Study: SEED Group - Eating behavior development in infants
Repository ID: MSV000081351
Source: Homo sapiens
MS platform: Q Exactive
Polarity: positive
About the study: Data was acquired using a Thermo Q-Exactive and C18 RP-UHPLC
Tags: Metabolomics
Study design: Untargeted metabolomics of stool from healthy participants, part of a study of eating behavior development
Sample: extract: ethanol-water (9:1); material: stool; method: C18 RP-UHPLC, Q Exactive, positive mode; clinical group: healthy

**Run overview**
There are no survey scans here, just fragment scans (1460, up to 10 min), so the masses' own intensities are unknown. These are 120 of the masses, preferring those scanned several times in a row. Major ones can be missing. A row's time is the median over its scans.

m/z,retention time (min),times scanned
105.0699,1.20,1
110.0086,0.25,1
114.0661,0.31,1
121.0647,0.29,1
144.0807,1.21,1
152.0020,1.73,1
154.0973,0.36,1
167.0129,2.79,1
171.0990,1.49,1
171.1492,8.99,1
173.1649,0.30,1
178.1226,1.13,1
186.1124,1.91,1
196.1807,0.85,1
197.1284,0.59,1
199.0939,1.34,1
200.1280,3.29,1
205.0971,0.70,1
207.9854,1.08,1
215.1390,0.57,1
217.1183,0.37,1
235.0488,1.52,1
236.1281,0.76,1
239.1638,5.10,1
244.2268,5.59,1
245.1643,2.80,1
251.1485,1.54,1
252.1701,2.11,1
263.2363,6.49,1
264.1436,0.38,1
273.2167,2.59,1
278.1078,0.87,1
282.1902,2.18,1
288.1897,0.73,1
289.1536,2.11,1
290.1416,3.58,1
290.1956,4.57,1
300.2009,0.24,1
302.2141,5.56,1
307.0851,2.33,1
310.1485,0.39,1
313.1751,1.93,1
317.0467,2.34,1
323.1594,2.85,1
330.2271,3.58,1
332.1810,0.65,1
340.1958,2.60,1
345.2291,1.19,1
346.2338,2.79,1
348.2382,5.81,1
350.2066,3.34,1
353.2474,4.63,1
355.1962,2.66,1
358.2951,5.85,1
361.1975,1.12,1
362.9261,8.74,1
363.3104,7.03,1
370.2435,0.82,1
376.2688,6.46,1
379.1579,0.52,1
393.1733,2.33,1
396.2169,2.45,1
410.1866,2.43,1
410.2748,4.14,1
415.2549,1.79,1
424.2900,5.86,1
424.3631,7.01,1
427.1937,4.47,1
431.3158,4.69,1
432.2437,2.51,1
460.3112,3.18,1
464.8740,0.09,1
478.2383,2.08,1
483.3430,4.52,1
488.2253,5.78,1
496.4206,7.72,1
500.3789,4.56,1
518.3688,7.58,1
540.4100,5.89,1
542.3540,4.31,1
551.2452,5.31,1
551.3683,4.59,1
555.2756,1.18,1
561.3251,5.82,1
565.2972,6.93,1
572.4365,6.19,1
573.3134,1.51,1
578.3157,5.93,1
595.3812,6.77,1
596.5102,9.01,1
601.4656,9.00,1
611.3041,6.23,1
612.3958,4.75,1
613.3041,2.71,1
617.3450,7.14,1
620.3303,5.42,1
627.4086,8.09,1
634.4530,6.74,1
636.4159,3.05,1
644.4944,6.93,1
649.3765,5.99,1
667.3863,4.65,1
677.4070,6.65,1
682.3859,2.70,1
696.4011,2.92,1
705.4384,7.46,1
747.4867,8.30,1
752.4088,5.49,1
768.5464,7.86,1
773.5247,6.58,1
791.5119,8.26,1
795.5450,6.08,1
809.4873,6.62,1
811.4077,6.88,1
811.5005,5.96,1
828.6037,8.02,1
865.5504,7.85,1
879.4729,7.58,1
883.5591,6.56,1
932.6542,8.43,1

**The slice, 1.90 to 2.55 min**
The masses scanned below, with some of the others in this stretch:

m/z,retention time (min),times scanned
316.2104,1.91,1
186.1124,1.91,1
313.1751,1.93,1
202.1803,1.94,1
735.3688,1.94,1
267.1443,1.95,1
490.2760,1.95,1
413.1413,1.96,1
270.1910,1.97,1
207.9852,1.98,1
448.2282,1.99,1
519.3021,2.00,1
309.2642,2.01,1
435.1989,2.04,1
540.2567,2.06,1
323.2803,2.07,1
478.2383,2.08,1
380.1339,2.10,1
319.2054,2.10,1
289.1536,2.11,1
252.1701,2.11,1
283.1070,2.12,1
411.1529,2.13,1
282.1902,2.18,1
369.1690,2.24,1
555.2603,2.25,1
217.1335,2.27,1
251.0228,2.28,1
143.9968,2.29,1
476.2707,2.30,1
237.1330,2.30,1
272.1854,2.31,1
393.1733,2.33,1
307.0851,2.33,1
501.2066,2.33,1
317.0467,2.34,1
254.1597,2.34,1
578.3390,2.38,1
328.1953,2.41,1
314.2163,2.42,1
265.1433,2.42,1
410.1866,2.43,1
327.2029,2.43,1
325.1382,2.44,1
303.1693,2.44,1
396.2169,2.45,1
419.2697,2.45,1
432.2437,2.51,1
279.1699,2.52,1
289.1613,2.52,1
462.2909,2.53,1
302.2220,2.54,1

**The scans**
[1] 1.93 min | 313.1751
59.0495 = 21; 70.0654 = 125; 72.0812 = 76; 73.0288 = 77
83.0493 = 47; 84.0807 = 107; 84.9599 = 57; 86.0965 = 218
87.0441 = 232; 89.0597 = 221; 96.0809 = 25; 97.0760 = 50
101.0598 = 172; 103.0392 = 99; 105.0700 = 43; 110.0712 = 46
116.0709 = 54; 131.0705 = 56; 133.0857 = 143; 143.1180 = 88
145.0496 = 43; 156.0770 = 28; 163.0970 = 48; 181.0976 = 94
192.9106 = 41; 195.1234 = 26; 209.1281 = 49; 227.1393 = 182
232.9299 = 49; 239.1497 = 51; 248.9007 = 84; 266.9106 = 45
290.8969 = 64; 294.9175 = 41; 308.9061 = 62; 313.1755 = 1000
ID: Ion C15H25N2O5+, likely [M+H]+ of C15H24N2O5; structure open. This scan alone may not settle the call.
Annotated peaks: m/z 59.0495 C3H7O+ | m/z 70.0654 C4H8N+ | m/z 72.0812 C4H10N+ | m/z 73.0288 C3H5O2+ | m/z 83.0493 C5H7O+ | m/z 84.0807 C5H10N+ | m/z 86.0965 C5H12N+ | m/z 87.0441 C4H7O2+ | m/z 89.0597 C4H9O2+ | m/z 96.0809 C6H10N+ | m/z 97.0760 C5H9N2+ | m/z 101.0598 C5H9O2+ | m/z 103.0392 C4H7O3+ | m/z 105.0700 C8H9+ | m/z 116.0709 C5H10NO2+ | m/z 131.0705 C6H11O3+ | m/z 143.1180 C7H15N2O+ | m/z 145.0496 C6H9O4+ | m/z 163.0970 C7H15O4+ | m/z 181.0976 C9H13N2O2+ | m/z 195.1234 C8H19O5+ | m/z 209.1281 C11H17N2O2+ | m/z 227.1393 C11H19N2O3+ | m/z 313.1755 C15H25N2O5+ precursor

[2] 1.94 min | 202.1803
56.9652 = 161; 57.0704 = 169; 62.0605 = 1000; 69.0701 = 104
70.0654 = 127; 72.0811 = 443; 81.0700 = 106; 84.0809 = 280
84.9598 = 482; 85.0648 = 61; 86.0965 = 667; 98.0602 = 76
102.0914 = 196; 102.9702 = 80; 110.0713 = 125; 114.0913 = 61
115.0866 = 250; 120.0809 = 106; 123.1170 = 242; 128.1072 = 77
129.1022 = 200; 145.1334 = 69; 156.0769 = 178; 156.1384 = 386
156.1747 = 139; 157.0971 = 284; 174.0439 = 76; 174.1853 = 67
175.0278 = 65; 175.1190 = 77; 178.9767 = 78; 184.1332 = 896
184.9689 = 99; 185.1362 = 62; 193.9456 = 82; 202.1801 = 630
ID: Ion C11H24NO2+, likely [M+H]+ of C11H23NO2; structure open.
Ranked candidates for C11H23NO2 [M+H]+: 0.16 4-Hydroxy-1-(2-hydroxyethyl)-2,2,6,6-tetramethylpiperidine, CC1(C)CC(O)CC(C)(C)N1CCO | 0.07 N-(2-hydroxyethyl)nonanamide, CCCCCCCCC(=O)NCCO | 0.77 not listed
Annotated peaks: m/z 57.0704 C4H9+ | m/z 62.0605 C2H8NO+ | m/z 69.0701 C5H9+ | m/z 70.0654 C4H8N+ | m/z 72.0811 C4H10N+ | m/z 81.0700 C6H9+ | m/z 84.0809 C5H10N+ | m/z 85.0648 C5H9O+ | m/z 86.0965 C5H12N+ | m/z 98.0602 C5H8NO+ | m/z 102.0914 C5H12NO+ | m/z 114.0913 C6H12NO+ | m/z 123.1170 C9H15+ | m/z 128.1072 C7H14NO+ | m/z 156.1384 C9H18NO+ | m/z 156.1747 C10H22N+ | m/z 174.1853 C10H24NO+ | m/z 202.1801 C11H24NO2+ precursor

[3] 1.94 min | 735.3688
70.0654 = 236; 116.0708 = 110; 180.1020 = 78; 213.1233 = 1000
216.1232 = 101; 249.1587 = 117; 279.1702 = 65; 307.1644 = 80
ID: By mass alone: 116.0708 C5H10NO2+, 70.0654 C4H8N+. Ranked ion formulas (unconfirmed): C37H55N2O13+ 0.18. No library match.

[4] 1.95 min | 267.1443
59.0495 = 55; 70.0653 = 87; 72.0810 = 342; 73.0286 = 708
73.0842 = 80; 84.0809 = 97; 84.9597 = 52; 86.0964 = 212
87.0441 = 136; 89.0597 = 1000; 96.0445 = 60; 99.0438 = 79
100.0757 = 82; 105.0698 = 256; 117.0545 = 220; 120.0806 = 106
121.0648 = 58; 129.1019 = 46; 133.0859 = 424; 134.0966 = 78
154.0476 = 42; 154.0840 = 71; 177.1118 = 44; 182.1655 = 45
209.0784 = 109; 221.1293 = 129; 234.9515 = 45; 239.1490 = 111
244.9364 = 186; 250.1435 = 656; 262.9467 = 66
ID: Mass differences fit CO to 239.1490. By mass alone: 134.0966 C9H12N+, 120.0806 C8H10N+, 117.0545 C5H9O3+, 100.0757 C5H10NO+, 96.0445 C5H6NO+, 89.0597 C4H9O2+, 87.0441 C4H7O2+, 86.0964 C5H12N+, 84.0809 C5H10N+, 73.0286 C3H5O2+, 72.0810 C4H10N+, 70.0653 C4H8N+, 59.0495 C3H7O+. Ranked ion formulas (unconfirmed): C12H19N4O3+ 0.12. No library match.

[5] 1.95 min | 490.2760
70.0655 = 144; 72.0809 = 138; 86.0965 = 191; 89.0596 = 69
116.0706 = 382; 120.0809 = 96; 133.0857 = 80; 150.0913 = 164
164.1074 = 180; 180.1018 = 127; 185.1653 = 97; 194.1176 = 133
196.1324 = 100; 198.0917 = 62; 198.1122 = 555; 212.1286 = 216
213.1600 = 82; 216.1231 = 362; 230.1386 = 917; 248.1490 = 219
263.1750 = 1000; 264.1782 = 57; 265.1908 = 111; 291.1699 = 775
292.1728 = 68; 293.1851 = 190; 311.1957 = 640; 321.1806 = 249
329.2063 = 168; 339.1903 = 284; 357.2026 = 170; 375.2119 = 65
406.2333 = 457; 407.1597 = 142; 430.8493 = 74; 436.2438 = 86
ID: Ion C22H40N3O9+, likely [M+H]+ of C22H39N3O9; structure open. Class: Carboxylic acids and derivatives.
Annotated peaks: m/z 70.0655 C4H8N+ | m/z 72.0809 C4H10N+ | m/z 86.0965 C5H12N+ | m/z 89.0596 C4H9O2+ | m/z 116.0706 C5H10NO2+ | m/z 120.0809 C8H10N+ | m/z 150.0913 C9H12NO+ | m/z 164.1074 C10H14NO+ | m/z 180.1018 C10H14NO2+ | m/z 185.1653 C10H21N2O+ | m/z 194.1176 C11H16NO2+ | m/z 196.1324 C11H18NO2+ | m/z 198.0917 C13H12NO+ | m/z 198.1122 C10H16NO3+ | m/z 212.1286 C11H18NO3+ | m/z 213.1600 C11H21N2O2+ | m/z 216.1231 C10H18NO4+ | m/z 230.1386 C11H20NO4+ | m/z 248.1490 C11H22NO5+ | m/z 263.1750 C15H23N2O2+ | m/z 265.1908 C15H25N2O2+ | m/z 293.1851 C16H25N2O3+ | m/z 311.1957 C16H27N2O4+ | m/z 329.2063 C16H29N2O5+ | m/z 339.1903 C17H27N2O5+ | m/z 357.2026 C17H29N2O6+ | m/z 375.2119 C17H31N2O7+ | m/z 406.2333 C21H32N3O5+ | m/z 436.2438 C22H34N3O6+

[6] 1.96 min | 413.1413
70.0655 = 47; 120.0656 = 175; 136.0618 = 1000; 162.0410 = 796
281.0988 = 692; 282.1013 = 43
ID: C15H20N6O8, seen as [M+H]+. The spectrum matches N6-Threonylcarbamoyladenosine, CC(O)C(NC(=O)Nc1ncnc2c1ncn2C1OC(CO)C(O)C1O)C(=O)O (MSI level 2). (Nucleosides, nucleotides, and analogues > Purine nucleosides).
Annotated peaks: m/z 120.0656 C4H10NO3+ from *NC(C(=O)O)C(C)O | m/z 136.0618 C5H6N5+ protonated adenine | m/z 162.0410 C6H4N5O+ | m/z 281.0988 C10H13N6O4+ from *n1cnc2c(NC(=O)NC(C(=O)O)C(C)O)ncnc21

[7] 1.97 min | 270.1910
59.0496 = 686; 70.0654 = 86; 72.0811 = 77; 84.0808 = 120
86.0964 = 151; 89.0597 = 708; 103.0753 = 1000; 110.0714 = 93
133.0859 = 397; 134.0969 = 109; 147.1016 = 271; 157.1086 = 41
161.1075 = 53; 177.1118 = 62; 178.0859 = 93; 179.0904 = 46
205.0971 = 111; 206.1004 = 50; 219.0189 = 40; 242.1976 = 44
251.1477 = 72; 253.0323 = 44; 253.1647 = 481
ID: Likely 2,5,8,11,14-Pentaoxahexadecan-16-ol, COCCOCCOCCOCCOCCO (C11H24O6, [M+NH4]+). Class: Organooxygen compounds.
Ranked candidates for C11H24O6 [M+NH4]+: 0.88 2,5,8,11,14-Pentaoxahexadecan-16-ol, COCCOCCOCCOCCOCCO | 0.12 not listed
Annotated peaks: m/z 59.0496 C3H7O+ | m/z 89.0597 C4H9O2+ | m/z 103.0753 C5H11O2+ from *CCOCCOC | m/z 147.1016 C7H15O3+ from *CCOCCOCCOC | m/z 177.1118 C8H17O4+ | m/z 253.1647 C11H25O6+

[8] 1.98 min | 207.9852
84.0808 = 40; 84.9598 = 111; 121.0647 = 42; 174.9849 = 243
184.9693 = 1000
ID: Likely inorganic or metal-containing ion.

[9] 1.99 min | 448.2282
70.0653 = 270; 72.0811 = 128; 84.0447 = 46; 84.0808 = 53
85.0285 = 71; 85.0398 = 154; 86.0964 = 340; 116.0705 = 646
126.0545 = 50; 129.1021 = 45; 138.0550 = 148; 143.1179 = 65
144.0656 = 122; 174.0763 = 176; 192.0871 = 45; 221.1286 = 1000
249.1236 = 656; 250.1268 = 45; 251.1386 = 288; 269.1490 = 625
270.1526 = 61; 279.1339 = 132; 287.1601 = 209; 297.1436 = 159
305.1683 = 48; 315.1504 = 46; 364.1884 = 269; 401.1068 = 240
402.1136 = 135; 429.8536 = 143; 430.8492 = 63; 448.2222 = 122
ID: Ion C19H34N3O9+, likely [M+H]+ of C19H33N3O9; structure open.
Ranked candidates for C19H33N3O9 [M+H]+: 0.12 CC(C)CC(NC(=O)CNCC(=O)C(O)C(O)C(O)CO)C(=O)N1CCCC1C(=O)O (in silico) | 0.05 CCC(C)C(NC(=O)CNCC(=O)C(O)C(O)C(O)CO)C(=O)N1CCCC1C(=O)O (in silico) | 0.83 not listed
Annotated peaks: m/z 70.0653 C4H8N+ | m/z 72.0811 C4H10N+ | m/z 84.0447 C4H6NO+ | m/z 84.0808 C5H10N+ | m/z 85.0285 C4H5O2+ | m/z 85.0398 C3H5N2O+ | m/z 86.0964 C5H12N+ | m/z 116.0705 C5H10NO2+ | m/z 126.0545 C6H8NO2+ | m/z 129.1021 C6H13N2O+ | m/z 138.0550 C7H8NO2+ | m/z 143.1179 C7H15N2O+ | m/z 144.0656 C6H10NO3+ | m/z 174.0763 C7H12NO4+ | m/z 192.0871 C7H14NO5+ | m/z 221.1286 C12H17N2O2+ | m/z 251.1386 C13H19N2O3+ | m/z 269.1490 C13H21N2O4+ | m/z 287.1601 C13H23N2O5+ | m/z 297.1436 C14H21N2O5+ | m/z 364.1884 C18H26N3O5+

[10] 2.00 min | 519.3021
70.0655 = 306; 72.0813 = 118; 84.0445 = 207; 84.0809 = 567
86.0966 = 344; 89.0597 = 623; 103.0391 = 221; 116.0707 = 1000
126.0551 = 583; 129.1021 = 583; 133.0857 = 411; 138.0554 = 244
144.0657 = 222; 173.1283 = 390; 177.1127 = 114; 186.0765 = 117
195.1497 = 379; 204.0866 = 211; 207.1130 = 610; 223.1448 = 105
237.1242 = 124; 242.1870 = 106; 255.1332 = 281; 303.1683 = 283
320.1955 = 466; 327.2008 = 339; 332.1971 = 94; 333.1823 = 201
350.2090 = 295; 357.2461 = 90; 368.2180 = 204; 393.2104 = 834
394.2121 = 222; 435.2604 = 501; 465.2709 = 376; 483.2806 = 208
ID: Ion C23H43N4O9+, likely [M+H]+ of C23H42N4O9; structure open. This scan alone may not settle the call.
Annotated peaks: m/z 70.0655 C4H8N+ | m/z 72.0813 C4H10N+ | m/z 84.0445 C4H6NO+ | m/z 84.0809 C5H10N+ | m/z 86.0966 C5H12N+ | m/z 89.0597 C4H9O2+ | m/z 103.0391 C4H7O3+ | m/z 116.0707 C5H10NO2+ | m/z 126.0551 C6H8NO2+ | m/z 129.1021 C6H13N2O+ | m/z 138.0554 C7H8NO2+ | m/z 144.0657 C6H10NO3+ | m/z 173.1283 C8H17N2O2+ | m/z 186.0765 C8H12NO4+ | m/z 195.1497 C11H19N2O+ | m/z 204.0866 C8H14NO5+ | m/z 207.1130 C11H15N2O2+ | m/z 223.1448 C12H19N2O2+ | m/z 237.1242 C12H17N2O3+ | m/z 242.1870 C12H24N3O2+ | m/z 255.1332 C12H19N2O4+ | m/z 327.2008 C14H31O8+ | m/z 350.2090 C20H30O5+• | m/z 368.2180 C18H30N3O5+ | m/z 465.2709 C23H37N4O6+ | m/z 483.2806 C23H39N4O7+

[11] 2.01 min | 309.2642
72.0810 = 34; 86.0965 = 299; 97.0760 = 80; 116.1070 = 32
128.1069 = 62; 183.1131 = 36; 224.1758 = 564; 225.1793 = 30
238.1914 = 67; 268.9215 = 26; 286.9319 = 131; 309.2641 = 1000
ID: By mass alone: 128.1069 C7H14NO+, 116.1070 C6H14NO+, 97.0760 C5H9N2+, 86.0965 C5H12N+, 72.0810 C4H10N+. Ranked ion formulas (unconfirmed): C17H33N4O+ 0.16. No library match.

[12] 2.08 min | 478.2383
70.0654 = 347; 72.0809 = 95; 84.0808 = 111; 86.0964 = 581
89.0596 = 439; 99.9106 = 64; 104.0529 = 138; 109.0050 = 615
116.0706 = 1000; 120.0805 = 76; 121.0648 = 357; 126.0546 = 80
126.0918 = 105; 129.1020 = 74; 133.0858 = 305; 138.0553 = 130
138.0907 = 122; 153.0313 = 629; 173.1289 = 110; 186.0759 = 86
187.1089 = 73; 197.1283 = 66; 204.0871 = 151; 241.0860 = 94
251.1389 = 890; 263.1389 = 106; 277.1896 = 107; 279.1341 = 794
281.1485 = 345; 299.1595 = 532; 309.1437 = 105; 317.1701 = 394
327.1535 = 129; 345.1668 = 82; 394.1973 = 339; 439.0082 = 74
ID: Ion C20H36N3O10+, likely [M+H]+ of C20H35N3O10; structure open.
Ranked candidates for C20H35N3O10 [M+H]+: 0.07 CC(C)CC(NC(=O)C(CO)NCC(=O)C(O)C(O)C(O)CO)C(=O)N1CCCC1C(=O)O (in silico) | 0.03 CCC(C)C(NC(=O)C(CO)NCC(=O)C(O)C(O)C(O)CO)C(=O)N1CCCC1C(=O)O (in silico) | 0.90 not listed
Annotated peaks: m/z 70.0654 C4H8N+ | m/z 72.0809 C4H10N+ | m/z 84.0808 C5H10N+ | m/z 86.0964 C5H12N+ | m/z 89.0596 C4H9O2+ | m/z 116.0706 C5H10NO2+ | m/z 120.0805 C8H10N+ | m/z 121.0648 C8H9O+ | m/z 126.0546 C6H8NO2+ | m/z 126.0918 C7H12NO+ | m/z 129.1020 C6H13N2O+ | m/z 138.0553 C7H8NO2+ | m/z 138.0907 C8H12NO+ | m/z 173.1289 C8H17N2O2+ | m/z 186.0759 C8H12NO4+ | m/z 197.1283 C10H17N2O2+ | m/z 204.0871 C8H14NO5+ | m/z 241.0860 C15H13O3+ | m/z 251.1389 C13H19N2O3+ | m/z 281.1485 C14H21N2O4+ | m/z 299.1595 C14H23N2O5+ | m/z 317.1701 C14H25N2O6+ | m/z 345.1668 C15H25N2O7+ | m/z 394.1973 C19H28N3O6+

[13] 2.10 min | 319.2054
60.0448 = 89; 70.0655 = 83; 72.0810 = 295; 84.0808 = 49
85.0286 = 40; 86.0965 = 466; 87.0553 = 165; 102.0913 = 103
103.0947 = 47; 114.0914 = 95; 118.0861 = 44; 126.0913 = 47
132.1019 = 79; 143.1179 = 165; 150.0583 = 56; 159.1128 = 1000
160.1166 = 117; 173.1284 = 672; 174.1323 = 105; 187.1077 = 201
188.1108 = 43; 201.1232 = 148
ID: By mass alone: 173.1284 C8H17N2O2+, 159.1128 C7H15N2O2+, 143.1179 C7H15N2O+, 132.1019 C6H14NO2+, 114.0914 C6H12NO+, 102.0913 C5H12NO+, 87.0553 C3H7N2O+, 86.0965 C5H12N+, 72.0810 C4H10N+, 70.0655 C4H8N+, 60.0448 C2H6NO+. No formula scored well. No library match.

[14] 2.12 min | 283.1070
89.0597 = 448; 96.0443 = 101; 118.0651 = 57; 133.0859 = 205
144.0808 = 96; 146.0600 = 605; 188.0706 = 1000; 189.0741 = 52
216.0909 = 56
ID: The ion is C16H15N2O3+.
Ranked candidates for C16H15N2O3 [M]+: 0.23 O=C(O)C(Cc1c[nH]c2ccccc12)[n+]1cccc(O)c1 (in silico) | 0.77 not listed
Annotated peaks: m/z 96.0443 C5H6NO+ | m/z 118.0651 C8H8N+ | m/z 144.0808 C10H10N+ | m/z 146.0600 C9H8NO+ | m/z 188.0706 C11H10NO2+

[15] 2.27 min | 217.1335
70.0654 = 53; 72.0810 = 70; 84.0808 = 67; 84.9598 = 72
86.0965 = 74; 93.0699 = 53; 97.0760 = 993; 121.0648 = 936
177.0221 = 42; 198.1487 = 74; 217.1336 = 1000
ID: The ion is C13H17N2O+.
Annotated peaks: m/z 70.0654 C4H8N+ | m/z 72.0810 C4H10N+ | m/z 84.0808 C5H10N+ | m/z 86.0965 C5H12N+ | m/z 93.0699 C7H9+ | m/z 97.0760 C5H9N2+ | m/z 121.0648 C8H9O+ | m/z 217.1336 C13H17N2O+ precursor

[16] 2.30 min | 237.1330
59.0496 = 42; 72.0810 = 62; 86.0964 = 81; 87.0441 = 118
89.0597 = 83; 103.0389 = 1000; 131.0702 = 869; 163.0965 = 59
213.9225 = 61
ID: Likely ethyl 2-[2-[2-(2-hydroxyethoxy)ethoxy]ethoxy]acetate, CCOC(=O)COCCOCCOCCO (C10H20O6, [M+H]+). Class: Carboxylic acids and derivatives.
Ranked candidates for C10H20O6 [M+H]+: 0.74 ethyl 2-[2-[2-(2-hydroxyethoxy)ethoxy]ethoxy]acetate, CCOC(=O)COCCOCCOCCO | 0.26 not listed
Annotated peaks: m/z 59.0496 C3H7O+ | m/z 87.0441 C4H7O2+ | m/z 89.0597 C4H9O2+ | m/z 103.0389 C4H7O3+ | m/z 131.0702 C6H11O3+ | m/z 163.0965 C7H15O4+

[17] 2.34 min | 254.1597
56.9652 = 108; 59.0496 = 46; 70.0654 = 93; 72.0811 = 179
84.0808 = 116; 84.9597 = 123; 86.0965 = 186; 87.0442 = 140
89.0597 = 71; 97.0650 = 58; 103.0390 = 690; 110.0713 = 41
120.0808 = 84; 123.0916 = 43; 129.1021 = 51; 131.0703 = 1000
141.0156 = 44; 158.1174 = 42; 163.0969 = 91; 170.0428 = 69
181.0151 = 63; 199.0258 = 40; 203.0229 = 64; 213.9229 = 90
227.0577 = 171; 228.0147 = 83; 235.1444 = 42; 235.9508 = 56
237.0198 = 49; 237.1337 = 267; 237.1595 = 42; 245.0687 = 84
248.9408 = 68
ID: Appears at about the same time as scan 16, and the two masses fit one molecule, C10H20O6, as [M+H]+ there and [M+NH4]+ here. [M+NH4]+ of C10H20O6; best candidate, uncertain: ethyl 2-[2-[2-(2-hydroxyethoxy)ethoxy]ethoxy]acetate, CCOC(=O)COCCOCCOCCO. Class: Carboxylic acids and derivatives.
Ranked candidates for C10H20O6 [M+NH4]+: 0.57 ethyl 2-[2-[2-(2-hydroxyethoxy)ethoxy]ethoxy]acetate, CCOC(=O)COCCOCCOCCO | 0.43 not listed
Annotated peaks: m/z 59.0496 C3H7O+ | m/z 87.0442 C4H7O2+ | m/z 89.0597 C4H9O2+ | m/z 97.0650 C6H9O+ | m/z 103.0390 C4H7O3+ | m/z 131.0703 C6H11O3+ | m/z 158.1174 C8H16NO2+ | m/z 163.0969 C7H15O4+ | m/z 237.1337 C10H21O6+

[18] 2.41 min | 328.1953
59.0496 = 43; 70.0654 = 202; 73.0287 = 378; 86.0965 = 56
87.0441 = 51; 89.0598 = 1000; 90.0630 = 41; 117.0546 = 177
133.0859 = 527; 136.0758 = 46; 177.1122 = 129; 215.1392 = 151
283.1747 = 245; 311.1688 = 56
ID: The ion is C13H30NO8+.
Annotated peaks: m/z 59.0496 C3H7O+ | m/z 73.0287 C3H5O2+ | m/z 87.0441 C4H7O2+ | m/z 89.0598 C4H9O2+ | m/z 117.0546 C5H9O3+ | m/z 177.1122 C8H17O4+ | m/z 283.1747 C12H27O7+ | m/z 311.1688 C13H27O8+

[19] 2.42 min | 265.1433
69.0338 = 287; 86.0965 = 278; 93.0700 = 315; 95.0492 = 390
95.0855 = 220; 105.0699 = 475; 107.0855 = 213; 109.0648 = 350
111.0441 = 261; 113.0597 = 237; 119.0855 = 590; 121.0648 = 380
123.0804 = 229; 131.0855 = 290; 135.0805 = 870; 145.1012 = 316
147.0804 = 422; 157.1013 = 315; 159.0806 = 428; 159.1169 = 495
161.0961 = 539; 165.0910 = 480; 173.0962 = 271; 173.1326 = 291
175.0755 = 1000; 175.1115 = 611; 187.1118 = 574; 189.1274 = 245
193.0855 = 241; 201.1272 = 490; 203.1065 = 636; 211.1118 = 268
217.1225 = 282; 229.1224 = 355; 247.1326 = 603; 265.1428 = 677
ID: The ion is best explained as C15H21O4+.
Annotated peaks: m/z 69.0338 C4H5O+ | m/z 93.0700 C7H9+ | m/z 95.0492 C6H7O+ | m/z 95.0855 C7H11+ | m/z 105.0699 C8H9+ | m/z 107.0855 C8H11+ | m/z 109.0648 C7H9O+ | m/z 111.0441 C6H7O2+ | m/z 113.0597 C6H9O2+ | m/z 119.0855 C9H11+ | m/z 121.0648 C8H9O+ | m/z 123.0804 C8H11O+ | m/z 131.0855 C10H11+ | m/z 135.0805 C9H11O+ | m/z 145.1012 C11H13+ | m/z 147.0804 C10H11O+ | m/z 157.1013 C12H13+ | m/z 159.0806 C11H11O+ | m/z 159.1169 C12H15+ | m/z 161.0961 C11H13O+ | m/z 165.0910 C10H13O2+ | m/z 173.0962 C12H13O+ | m/z 173.1326 C13H17+ | m/z 175.0755 C11H11O2+ | m/z 175.1115 C12H15O+ | m/z 187.1118 C13H15O+ | m/z 189.1274 C13H17O+ | m/z 193.0855 C11H13O3+ | m/z 201.1272 C14H17O+ | m/z 203.1065 C13H15O2+ | m/z 211.1118 C15H15O+ | m/z 217.1225 C14H17O2+ | m/z 229.1224 C15H17O2+ | m/z 247.1326 C15H19O3+ | m/z 265.1428 C15H21O4+ precursor

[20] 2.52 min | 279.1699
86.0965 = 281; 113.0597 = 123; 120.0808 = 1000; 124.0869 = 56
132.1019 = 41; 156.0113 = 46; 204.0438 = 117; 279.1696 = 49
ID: Formula C15H22N2O3, ion [M+H]+. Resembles H-Phe-Leu-OH (CC(C)CC(NC(=O)C(N)Cc1ccccc1)C(=O)O) but not peak for peak; possibly an isomer. Alternative with the same formula: Phenylalanylisoleucine (CCC(C)C(NC(=O)C(N)Cc1ccccc1)C(=O)O). Belongs to Organic acids and derivatives / Carboxylic acids and derivatives.
Annotated peaks: m/z 86.0965 C5H12N+ | m/z 120.0808 C8H10N+ | m/z 132.1019 C6H14NO2+ | m/z 279.1696 C15H23N2O3+ precursor

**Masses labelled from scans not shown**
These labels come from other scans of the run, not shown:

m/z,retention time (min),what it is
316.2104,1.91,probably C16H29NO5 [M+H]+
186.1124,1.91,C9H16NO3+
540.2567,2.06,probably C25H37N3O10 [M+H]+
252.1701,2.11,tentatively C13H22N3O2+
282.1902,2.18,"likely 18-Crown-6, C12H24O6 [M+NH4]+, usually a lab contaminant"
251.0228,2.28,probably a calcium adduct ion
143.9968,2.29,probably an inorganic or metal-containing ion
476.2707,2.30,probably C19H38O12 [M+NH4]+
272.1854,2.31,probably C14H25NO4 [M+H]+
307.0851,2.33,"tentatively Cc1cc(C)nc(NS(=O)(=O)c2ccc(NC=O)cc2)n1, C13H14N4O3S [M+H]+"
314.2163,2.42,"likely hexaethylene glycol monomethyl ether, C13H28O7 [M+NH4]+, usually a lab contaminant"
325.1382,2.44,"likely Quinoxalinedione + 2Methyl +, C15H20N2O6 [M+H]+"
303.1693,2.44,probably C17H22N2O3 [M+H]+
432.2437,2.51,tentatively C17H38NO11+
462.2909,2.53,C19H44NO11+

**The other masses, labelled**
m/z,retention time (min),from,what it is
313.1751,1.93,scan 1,probably C15H24N2O5 [M+H]+
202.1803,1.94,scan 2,probably C11H23NO2 [M+H]+
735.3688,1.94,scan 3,unassigned
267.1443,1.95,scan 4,unassigned
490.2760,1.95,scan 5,probably C22H39N3O9 [M+H]+
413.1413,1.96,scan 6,"putatively N6-Threonylcarbamoyladenosine, C15H20N6O8 [M+H]+"
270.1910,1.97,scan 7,"likely 2,5,8,11,14-Pentaoxahexadecan-16-ol, C11H24O6 [M+NH4]+, usually a lab contaminant"
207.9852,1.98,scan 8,probably an inorganic or metal-containing ion
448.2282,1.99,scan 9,probably C19H33N3O9 [M+H]+
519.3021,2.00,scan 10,probably C23H42N4O9 [M+H]+
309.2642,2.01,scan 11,unassigned
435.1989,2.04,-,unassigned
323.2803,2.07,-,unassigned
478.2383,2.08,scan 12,probably C20H35N3O10 [M+H]+
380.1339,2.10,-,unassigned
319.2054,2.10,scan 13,unassigned
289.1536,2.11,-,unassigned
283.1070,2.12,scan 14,C16H15N2O3+
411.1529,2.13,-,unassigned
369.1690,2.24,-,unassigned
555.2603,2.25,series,"probably an ethoxylated polymer, one of a series with steps of C2H4O"
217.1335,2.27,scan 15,C13H17N2O+
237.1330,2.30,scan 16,"likely ethyl 2-[2-[2-(2-hydroxyethoxy)ethoxy]ethoxy]acetate, C10H20O6 [M+H]+, usually a lab contaminant"
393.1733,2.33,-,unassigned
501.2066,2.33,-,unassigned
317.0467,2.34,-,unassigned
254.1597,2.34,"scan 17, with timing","probably [M+NH4]+ of the molecule that gives 237.1330 (C10H20O6), usually a lab contaminant"
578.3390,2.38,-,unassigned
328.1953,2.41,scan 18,C13H30NO8+
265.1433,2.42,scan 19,C15H21O4+
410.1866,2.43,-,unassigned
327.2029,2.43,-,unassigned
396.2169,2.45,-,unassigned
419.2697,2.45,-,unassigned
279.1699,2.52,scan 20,"tentatively H-Phe-Leu-OH or an isomer, C15H22N2O3 [M+H]+"
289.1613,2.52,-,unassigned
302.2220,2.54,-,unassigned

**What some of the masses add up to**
- At 2.30 min, 2 masses probably come from one molecule, likely ethyl 2-[2-[2-(2-hydroxyethoxy)ethoxy]ethoxy]acetate (C10H20O6), usually a lab contaminant: 237.1330 [M+H]+ and 254.1597 [M+NH4]+.